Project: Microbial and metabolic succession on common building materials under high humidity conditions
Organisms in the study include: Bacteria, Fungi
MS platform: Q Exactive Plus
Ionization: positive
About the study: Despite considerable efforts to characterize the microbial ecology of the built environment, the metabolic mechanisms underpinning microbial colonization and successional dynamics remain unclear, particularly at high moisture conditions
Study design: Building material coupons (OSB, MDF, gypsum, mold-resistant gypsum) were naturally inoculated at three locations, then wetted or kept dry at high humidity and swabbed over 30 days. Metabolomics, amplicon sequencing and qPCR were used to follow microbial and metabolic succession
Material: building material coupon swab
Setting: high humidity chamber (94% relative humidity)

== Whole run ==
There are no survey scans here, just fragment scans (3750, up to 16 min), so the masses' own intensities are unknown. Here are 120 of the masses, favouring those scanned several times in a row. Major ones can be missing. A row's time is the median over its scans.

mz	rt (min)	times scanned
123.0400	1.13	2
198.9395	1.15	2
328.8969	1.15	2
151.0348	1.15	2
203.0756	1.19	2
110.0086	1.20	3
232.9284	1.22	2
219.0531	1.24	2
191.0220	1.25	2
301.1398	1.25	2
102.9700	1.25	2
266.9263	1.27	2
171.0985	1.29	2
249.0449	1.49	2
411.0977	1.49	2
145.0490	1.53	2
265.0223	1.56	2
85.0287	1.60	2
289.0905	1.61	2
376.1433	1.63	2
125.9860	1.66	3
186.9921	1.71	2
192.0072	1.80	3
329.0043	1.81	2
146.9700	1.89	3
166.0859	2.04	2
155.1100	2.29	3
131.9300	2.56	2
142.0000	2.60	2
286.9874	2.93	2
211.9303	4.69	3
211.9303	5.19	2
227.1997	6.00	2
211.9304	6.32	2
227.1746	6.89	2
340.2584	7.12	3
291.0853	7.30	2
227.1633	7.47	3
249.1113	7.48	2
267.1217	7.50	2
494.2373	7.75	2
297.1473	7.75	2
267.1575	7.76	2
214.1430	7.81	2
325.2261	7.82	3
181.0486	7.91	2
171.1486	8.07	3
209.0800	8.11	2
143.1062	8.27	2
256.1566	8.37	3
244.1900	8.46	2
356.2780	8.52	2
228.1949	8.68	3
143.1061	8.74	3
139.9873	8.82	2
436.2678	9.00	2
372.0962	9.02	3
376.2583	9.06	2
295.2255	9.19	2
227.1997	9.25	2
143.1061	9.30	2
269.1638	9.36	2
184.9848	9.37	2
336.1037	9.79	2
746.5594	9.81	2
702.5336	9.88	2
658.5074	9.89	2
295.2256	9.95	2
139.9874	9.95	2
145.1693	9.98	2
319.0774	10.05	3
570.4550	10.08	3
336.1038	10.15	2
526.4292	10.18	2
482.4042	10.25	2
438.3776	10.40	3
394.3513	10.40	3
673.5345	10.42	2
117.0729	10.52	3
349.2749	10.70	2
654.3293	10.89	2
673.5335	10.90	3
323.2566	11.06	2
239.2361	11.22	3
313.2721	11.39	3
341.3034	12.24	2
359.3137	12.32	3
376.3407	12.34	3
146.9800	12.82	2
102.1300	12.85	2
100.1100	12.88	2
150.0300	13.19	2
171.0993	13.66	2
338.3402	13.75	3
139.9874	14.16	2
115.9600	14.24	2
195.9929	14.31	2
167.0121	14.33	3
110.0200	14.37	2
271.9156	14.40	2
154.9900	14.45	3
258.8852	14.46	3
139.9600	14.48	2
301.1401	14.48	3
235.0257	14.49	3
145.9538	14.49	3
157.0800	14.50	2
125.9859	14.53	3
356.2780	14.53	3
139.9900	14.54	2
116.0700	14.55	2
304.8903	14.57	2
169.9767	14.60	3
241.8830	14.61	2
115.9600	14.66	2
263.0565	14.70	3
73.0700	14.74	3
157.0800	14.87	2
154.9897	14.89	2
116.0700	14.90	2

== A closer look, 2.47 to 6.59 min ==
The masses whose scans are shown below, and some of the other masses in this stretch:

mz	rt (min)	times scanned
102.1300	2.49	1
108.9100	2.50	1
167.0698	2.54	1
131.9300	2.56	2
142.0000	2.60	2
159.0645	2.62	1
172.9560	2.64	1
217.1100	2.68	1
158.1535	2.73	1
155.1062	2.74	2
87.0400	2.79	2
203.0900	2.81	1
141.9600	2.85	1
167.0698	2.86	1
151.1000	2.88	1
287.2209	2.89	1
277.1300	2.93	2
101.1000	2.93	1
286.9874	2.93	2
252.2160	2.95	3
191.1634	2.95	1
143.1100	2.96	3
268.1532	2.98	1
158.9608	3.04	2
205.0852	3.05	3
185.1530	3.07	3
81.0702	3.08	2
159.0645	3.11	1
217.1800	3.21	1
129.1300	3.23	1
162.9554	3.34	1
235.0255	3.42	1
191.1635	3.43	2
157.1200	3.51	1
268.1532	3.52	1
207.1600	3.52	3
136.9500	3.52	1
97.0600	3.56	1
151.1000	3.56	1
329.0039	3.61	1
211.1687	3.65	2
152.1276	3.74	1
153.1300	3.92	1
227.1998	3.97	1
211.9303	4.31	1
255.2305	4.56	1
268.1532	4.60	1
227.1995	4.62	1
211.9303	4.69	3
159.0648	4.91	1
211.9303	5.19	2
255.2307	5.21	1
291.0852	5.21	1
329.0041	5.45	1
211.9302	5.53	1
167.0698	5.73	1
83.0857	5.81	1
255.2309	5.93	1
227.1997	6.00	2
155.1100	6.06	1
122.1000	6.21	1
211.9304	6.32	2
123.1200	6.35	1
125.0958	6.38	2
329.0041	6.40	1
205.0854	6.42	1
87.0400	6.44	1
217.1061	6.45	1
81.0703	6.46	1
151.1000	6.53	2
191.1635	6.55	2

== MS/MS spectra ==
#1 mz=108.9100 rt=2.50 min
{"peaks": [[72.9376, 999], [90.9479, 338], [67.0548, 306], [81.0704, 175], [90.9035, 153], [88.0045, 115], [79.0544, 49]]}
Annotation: No confident match or formula.

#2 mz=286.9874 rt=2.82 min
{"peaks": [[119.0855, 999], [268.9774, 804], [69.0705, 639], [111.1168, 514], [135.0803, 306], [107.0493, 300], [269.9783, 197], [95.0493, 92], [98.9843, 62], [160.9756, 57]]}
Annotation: Precursor loses H2O to 268.9774. By mass alone: 69.0705 C5H9+. Formula candidates: C9H13BrNaO4+ 0.30.

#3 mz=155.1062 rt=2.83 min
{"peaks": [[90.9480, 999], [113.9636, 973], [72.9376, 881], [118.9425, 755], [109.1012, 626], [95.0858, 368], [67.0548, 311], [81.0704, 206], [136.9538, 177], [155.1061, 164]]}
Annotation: C9H15O2+; most likely C9H14O2 as [M+H]+. No structure assigned. Much of the strong signal is not assigned to this ion.

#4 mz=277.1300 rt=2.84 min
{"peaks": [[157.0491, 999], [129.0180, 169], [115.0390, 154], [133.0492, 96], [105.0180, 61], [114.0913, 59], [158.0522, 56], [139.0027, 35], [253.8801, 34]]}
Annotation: By mass alone: 115.0390 C5H7O3+, 105.0180 C3H5O4+.

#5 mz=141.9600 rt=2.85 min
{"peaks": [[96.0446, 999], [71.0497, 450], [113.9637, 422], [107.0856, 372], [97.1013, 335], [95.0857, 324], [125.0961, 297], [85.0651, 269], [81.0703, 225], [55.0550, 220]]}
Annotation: No confident match or formula.

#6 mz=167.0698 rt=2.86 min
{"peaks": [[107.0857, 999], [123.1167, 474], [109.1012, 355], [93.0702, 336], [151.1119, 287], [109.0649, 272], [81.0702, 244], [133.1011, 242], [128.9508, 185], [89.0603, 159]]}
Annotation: C9H11O3+; most likely C9H10O3 as [M+H]+. No structure assigned. Confidence 0.76.
Fragment ions: m/z 81.0702 C6H9+ loss of C3H2O3 | m/z 93.0702 C7H9+ loss of C2H2O3 | m/z 109.0649 C7H9O+ loss of C2H2O2

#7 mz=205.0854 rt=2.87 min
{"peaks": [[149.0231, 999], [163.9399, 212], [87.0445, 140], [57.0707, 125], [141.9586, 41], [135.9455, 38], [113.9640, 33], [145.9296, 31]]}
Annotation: Best ion formula, uncertain: C12H13O3+. This scan alone may not settle the call. Confidence 0.84.
Fragment ions: m/z 57.0707 C4H9+ | m/z 87.0445 C4H7O2+ | m/z 149.0231 C8H5O3+ loss of C4H8

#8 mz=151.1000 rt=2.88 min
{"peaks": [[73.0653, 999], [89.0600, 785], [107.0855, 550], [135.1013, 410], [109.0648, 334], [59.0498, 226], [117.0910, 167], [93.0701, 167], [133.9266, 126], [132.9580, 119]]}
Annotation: By mass alone: 107.0855 C8H11+, 93.0701 C7H9+.

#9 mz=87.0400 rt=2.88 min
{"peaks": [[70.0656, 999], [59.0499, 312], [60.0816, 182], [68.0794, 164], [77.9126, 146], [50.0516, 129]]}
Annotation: Unknown.

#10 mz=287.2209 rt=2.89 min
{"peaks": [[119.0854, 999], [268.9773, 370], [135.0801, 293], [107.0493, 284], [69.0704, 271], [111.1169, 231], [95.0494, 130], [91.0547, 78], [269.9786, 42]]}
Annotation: [M+H]+ of C16H30O4, probably 2,2,4-Trimethyl-1,3-pentadienol diisobutyrate, CC(C)C(=O)OCC(C)(C)C(OC(=O)C(C)C)C(C)C. Confidence 0.80.
Ranked candidates for C16H30O4 [M+H]+: 2,2,4-Trimethyl-1,3-pentadienol diisobutyrate, CC(C)C(=O)OCC(C)(C)C(OC(=O)C(C)C)C(C)C (80%) | other (20%)
Fragment ions: m/z 69.0704 C5H9+ | m/z 91.0547 C7H7+ | m/z 95.0494 C6H7O+ | m/z 107.0493 C7H7O+ | m/z 111.1169 C8H15+ | m/z 119.0854 C9H11+ | m/z 135.0801 C9H11O+

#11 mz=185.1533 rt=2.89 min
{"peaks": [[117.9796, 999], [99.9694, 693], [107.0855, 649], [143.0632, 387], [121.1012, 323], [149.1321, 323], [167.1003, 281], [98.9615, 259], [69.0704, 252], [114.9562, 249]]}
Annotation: C11H21O2+; most likely C11H20O2 as [M+H]+. No structure assigned. Much of the strong signal is not assigned to this ion.

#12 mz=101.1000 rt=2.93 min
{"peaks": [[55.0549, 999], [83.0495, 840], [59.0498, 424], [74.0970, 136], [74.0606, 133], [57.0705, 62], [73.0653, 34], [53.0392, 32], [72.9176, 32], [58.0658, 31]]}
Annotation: No confident match or formula.

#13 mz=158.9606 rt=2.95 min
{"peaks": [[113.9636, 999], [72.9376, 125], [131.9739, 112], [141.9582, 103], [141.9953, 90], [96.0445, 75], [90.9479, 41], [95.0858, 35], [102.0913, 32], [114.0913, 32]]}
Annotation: Reads as inorganic or metal-containing ion. Confidence 0.80.

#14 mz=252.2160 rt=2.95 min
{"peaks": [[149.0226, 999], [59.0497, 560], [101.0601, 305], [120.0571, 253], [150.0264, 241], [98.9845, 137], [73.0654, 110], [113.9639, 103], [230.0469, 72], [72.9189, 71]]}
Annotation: Unknown.

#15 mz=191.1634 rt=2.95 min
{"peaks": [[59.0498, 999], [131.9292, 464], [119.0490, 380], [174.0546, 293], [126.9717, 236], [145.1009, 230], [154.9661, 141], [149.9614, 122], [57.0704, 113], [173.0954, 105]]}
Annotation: C10H23O3+; most likely C10H22O3 as [M+H]+. No structure assigned. Much of the strong signal is not assigned to this ion.

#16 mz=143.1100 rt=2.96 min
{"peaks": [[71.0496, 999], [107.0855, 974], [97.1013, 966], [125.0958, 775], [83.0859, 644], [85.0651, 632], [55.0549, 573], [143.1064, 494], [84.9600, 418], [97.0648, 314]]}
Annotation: Not annotated.

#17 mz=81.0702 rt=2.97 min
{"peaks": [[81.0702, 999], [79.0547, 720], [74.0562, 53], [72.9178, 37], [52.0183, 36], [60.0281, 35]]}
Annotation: The ion is C6H9+. This scan alone may not settle the call.

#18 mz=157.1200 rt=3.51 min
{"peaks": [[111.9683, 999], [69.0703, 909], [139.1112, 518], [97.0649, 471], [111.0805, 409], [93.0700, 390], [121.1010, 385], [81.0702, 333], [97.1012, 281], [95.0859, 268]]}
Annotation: The ion is C9H17O2+. Confidence 0.92.
Fragment ions: m/z 69.0703 C5H9+ loss of C4H8O2 | m/z 81.0702 C6H9+ loss of C3H8O2 | m/z 93.0700 C7H9+ | m/z 95.0859 C7H11+ loss of C2H6O2 | m/z 97.0649 C6H9O+ loss of C3H8O | m/z 97.1012 C7H13+ loss of C2H4O2 | m/z 111.0805 C7H11O+ loss of C2H6O | m/z 121.1010 C9H13+ loss of 2 H2O | m/z 139.1112 C9H15O+ loss of H2O

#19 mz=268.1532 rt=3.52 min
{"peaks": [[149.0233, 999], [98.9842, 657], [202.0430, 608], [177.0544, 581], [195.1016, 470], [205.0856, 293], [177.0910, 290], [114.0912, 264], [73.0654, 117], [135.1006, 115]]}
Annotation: Best ion formula, uncertain: C14H22NO4+. Much of the strong signal is not assigned to this ion.

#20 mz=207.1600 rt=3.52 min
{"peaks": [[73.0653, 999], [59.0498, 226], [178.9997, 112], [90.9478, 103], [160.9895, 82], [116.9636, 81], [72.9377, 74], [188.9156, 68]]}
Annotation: Best ion formula, uncertain: C10H23O4+. This scan alone may not settle the call. Confidence 0.63.
Ranked candidates for C10H22O4 [M+H]+: COCC(C)OCC(C)OCC(C)O (23%) | 2-[2-(2-methoxypropoxy)propoxy]propan-1-ol, COC(C)COC(C)COC(C)CO (4%) | other (73%)
Fragment ions: m/z 59.0498 C3H7O+ | m/z 73.0653 C4H9O+

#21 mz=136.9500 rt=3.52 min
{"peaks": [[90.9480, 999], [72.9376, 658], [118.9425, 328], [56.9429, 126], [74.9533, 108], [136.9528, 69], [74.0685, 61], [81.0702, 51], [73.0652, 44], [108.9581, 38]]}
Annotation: Reads as inorganic or metal-containing ion. Confidence 0.80.

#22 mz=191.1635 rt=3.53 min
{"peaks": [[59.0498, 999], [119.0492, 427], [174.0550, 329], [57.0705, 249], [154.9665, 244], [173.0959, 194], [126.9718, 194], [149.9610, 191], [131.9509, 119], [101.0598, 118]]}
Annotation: C10H23O3+; most likely C10H22O3 as [M+H]+. No structure assigned. Much of the strong signal is not assigned to this ion.

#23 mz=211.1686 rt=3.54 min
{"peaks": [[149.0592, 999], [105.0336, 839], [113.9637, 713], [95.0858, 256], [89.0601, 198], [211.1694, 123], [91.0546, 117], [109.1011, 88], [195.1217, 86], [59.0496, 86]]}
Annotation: C13H23O2+; most likely C13H22O2 as [M+H]+. No structure assigned. Much of the strong signal is not assigned to this ion.

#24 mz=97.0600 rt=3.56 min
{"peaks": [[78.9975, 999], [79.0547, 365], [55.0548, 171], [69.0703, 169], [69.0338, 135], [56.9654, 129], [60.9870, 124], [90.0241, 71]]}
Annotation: Unknown.

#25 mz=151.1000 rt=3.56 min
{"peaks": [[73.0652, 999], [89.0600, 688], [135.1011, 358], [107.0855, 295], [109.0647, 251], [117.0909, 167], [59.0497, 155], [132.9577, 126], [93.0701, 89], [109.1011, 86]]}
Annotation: By mass alone: 109.1011 C8H13+, 107.0855 C8H11+, 93.0701 C7H9+.

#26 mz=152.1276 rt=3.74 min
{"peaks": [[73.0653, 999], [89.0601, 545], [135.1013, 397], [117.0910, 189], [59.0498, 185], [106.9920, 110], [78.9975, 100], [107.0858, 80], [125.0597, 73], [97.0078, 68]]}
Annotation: [M+NH4]+ of C6H14O3; a weak lead is 2-(2-Ethoxyethoxy)ethanol, CCOCCOCCO or something close to it. Confidence 0.51. Class: Organooxygen compounds.
Ranked candidates for C6H14O3 [M+NH4]+: 2-(2-Ethoxyethoxy)ethanol, CCOCCOCCO (39%) | other (61%)
Fragment ions: m/z 59.0498 C3H7O+ | m/z 73.0653 C4H9O+ | m/z 89.0601 C4H9O2+ | m/z 117.0910 C6H13O2+ loss of H2O + NH3 | m/z 135.1013 C6H15O3+ loss of NH3

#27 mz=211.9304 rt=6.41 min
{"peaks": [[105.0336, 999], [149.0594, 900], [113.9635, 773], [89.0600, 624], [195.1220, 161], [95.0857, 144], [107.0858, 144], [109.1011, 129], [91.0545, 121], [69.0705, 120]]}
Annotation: Unknown.

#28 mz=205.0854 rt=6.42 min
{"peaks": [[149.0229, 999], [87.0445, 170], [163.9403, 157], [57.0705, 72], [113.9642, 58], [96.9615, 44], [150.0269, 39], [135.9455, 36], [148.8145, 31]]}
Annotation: The ion is C12H13O3+. This scan alone may not settle the call. Confidence 0.93.
Ranked candidates for C12H14O4 [M+H-H2O]+: Diethyl phthalate, CCOC(=O)c1ccccc1C(=O)OCC (20%) | Monobutyl phthalate, CCCCOC(=O)c1ccccc1C(=O)O (10%) | other (70%)
Fragment ions: m/z 57.0705 C4H9+ | m/z 87.0445 C4H7O2+ | m/z 149.0229 C8H5O3+ loss of C4H8

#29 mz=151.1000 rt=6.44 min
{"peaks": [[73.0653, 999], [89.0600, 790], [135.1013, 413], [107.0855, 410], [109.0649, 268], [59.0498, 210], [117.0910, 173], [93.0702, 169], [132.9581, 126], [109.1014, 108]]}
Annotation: By mass alone: 109.1014 C8H13+, 107.0855 C8H11+, 93.0702 C7H9+.

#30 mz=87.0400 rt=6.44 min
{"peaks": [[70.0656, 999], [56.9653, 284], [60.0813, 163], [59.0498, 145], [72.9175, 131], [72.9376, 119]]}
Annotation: No confident match or formula.

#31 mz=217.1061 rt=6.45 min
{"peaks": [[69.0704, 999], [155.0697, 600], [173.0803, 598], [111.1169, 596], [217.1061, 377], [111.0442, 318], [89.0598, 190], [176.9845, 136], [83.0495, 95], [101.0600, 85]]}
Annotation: C10H17O5+; most likely C10H16O5 as [M+H]+. No structure assigned. Confidence 0.88.
Fragment ions: m/z 69.0704 C5H9+ | m/z 83.0495 C5H7O+ | m/z 89.0598 C4H9O2+ | m/z 101.0600 C5H9O2+ | m/z 111.0442 C6H7O2+ | m/z 111.1169 C8H15+ | m/z 155.0697 C8H11O3+ loss of C2H6O2 | m/z 173.0803 C8H13O4+ loss of C2H4O | m/z 217.1061 precursor

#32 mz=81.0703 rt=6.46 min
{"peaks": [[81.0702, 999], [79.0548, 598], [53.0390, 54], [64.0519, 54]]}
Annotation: The ion is C6H9+. This scan alone may not settle the call.

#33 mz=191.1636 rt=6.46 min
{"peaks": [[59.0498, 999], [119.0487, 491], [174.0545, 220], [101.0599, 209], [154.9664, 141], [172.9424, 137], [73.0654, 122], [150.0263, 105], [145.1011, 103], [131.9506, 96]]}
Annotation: C10H23O3+; most likely C10H22O3 as [M+H]+. No structure assigned. Confidence 0.85. Class: Organooxygen compounds.
Ranked candidates for C10H22O3 [M+H]+: 1-(1-butoxypropan-2-yloxy)propan-2-ol, CCCCOCC(C)OCC(C)O (20%) | 2-(2-butoxypropoxy)propan-1-ol, CCCCOC(C)COC(C)CO (3%) | other (77%)
Fragment ions: m/z 59.0498 C3H7O+ | m/z 73.0654 C4H9O+ | m/z 101.0599 C5H9O2+

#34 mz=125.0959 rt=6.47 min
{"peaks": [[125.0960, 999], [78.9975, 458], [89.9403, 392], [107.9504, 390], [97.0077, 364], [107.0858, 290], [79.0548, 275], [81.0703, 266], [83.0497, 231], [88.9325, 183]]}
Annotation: The ion is C8H13O+. This scan alone may not settle the call.

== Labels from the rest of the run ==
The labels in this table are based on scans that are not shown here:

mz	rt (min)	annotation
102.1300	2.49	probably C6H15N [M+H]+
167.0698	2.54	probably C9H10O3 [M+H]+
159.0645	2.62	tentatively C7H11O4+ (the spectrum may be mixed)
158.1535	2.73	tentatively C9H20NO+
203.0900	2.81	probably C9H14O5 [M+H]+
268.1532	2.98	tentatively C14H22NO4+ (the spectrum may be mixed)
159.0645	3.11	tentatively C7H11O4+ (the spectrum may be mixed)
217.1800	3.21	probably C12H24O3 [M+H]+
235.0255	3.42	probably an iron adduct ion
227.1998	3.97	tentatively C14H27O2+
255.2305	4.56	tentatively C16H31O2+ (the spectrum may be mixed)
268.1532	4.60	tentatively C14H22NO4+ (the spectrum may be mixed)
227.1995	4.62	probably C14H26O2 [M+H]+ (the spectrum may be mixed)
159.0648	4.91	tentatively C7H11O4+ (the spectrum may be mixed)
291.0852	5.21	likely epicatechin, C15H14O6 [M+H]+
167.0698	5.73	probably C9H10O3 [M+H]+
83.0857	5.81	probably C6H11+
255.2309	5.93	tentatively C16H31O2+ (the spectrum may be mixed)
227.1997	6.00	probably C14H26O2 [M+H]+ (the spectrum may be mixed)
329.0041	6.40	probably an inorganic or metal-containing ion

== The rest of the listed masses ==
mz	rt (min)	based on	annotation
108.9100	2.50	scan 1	not assigned
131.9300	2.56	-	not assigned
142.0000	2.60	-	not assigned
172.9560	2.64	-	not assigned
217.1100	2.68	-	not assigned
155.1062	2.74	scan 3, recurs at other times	probably C9H14O2 [M+H]+ (the spectrum may be mixed) (perhaps background, or a peak's tail)
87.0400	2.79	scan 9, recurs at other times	not assigned (perhaps background, or a peak's tail)
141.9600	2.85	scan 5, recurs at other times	not assigned (perhaps background, or a peak's tail)
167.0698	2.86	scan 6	probably C9H10O3 [M+H]+
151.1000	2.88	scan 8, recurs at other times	not assigned (perhaps background, or a peak's tail)
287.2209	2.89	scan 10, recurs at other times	likely 2,2,4-Trimethyl-1,3-pentadienol diisobutyrate, C16H30O4 [M+H]+, usually a lab contaminant (perhaps background, or a peak's tail)
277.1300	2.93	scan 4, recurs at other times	not assigned (perhaps background, or a peak's tail)
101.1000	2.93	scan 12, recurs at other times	not assigned (perhaps background, or a peak's tail)
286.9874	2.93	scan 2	not assigned
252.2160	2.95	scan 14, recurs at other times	not assigned (perhaps background, or a peak's tail)
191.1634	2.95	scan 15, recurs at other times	probably C10H22O3 [M+H]+ (the spectrum may be mixed) (perhaps background, or a peak's tail)
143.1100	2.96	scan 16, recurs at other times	not assigned (perhaps background, or a peak's tail)
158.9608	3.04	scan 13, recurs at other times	probably an inorganic or metal-containing ion (perhaps background, or a peak's tail)
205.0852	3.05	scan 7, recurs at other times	tentatively C12H13O3+ (perhaps background, or a peak's tail)
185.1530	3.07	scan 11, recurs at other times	probably C11H20O2 [M+H]+ (the spectrum may be mixed) (perhaps background, or a peak's tail)
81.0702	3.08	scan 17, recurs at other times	probably C6H9+ (perhaps background, or a peak's tail)
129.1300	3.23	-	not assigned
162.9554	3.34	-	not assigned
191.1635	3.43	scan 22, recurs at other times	probably C10H22O3 [M+H]+ (the spectrum may be mixed) (perhaps background, or a peak's tail)
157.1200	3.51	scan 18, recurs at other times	C9H17O2+ (perhaps background, or a peak's tail)
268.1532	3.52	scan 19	tentatively C14H22NO4+ (the spectrum may be mixed)
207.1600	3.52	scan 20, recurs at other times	tentatively C10H23O4+ (perhaps background, or a peak's tail)
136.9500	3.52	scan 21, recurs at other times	probably an inorganic or metal-containing ion (perhaps background, or a peak's tail)
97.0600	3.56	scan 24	not assigned
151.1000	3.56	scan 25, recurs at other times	not assigned (perhaps background, or a peak's tail)
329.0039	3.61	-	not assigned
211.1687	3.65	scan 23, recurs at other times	probably C13H22O2 [M+H]+ (the spectrum may be mixed) (perhaps background, or a peak's tail)
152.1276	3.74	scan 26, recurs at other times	tentatively 2-(2-Ethoxyethoxy)ethanol or an isomer, C6H14O3 [M+NH4]+, usually a lab contaminant (perhaps background, or a peak's tail)
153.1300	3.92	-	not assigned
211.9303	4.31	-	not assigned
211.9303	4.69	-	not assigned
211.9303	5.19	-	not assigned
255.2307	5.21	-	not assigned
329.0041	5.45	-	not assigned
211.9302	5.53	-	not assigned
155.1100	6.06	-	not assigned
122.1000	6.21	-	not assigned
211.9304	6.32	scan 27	not assigned
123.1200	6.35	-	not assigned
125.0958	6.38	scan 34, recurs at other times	probably C8H13O+ (perhaps background, or a peak's tail)
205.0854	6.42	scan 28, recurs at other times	probably C12H13O3+ (perhaps background, or a peak's tail)
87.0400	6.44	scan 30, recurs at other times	not assigned (perhaps background, or a peak's tail)
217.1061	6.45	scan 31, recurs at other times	probably C10H16O5 [M+H]+ (perhaps background, or a peak's tail)
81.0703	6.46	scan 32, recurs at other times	probably C6H9+ (perhaps background, or a peak's tail)
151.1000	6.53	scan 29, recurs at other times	not assigned (perhaps background, or a peak's tail)
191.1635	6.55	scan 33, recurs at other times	probably C10H22O3 [M+H]+ (perhaps background, or a peak's tail)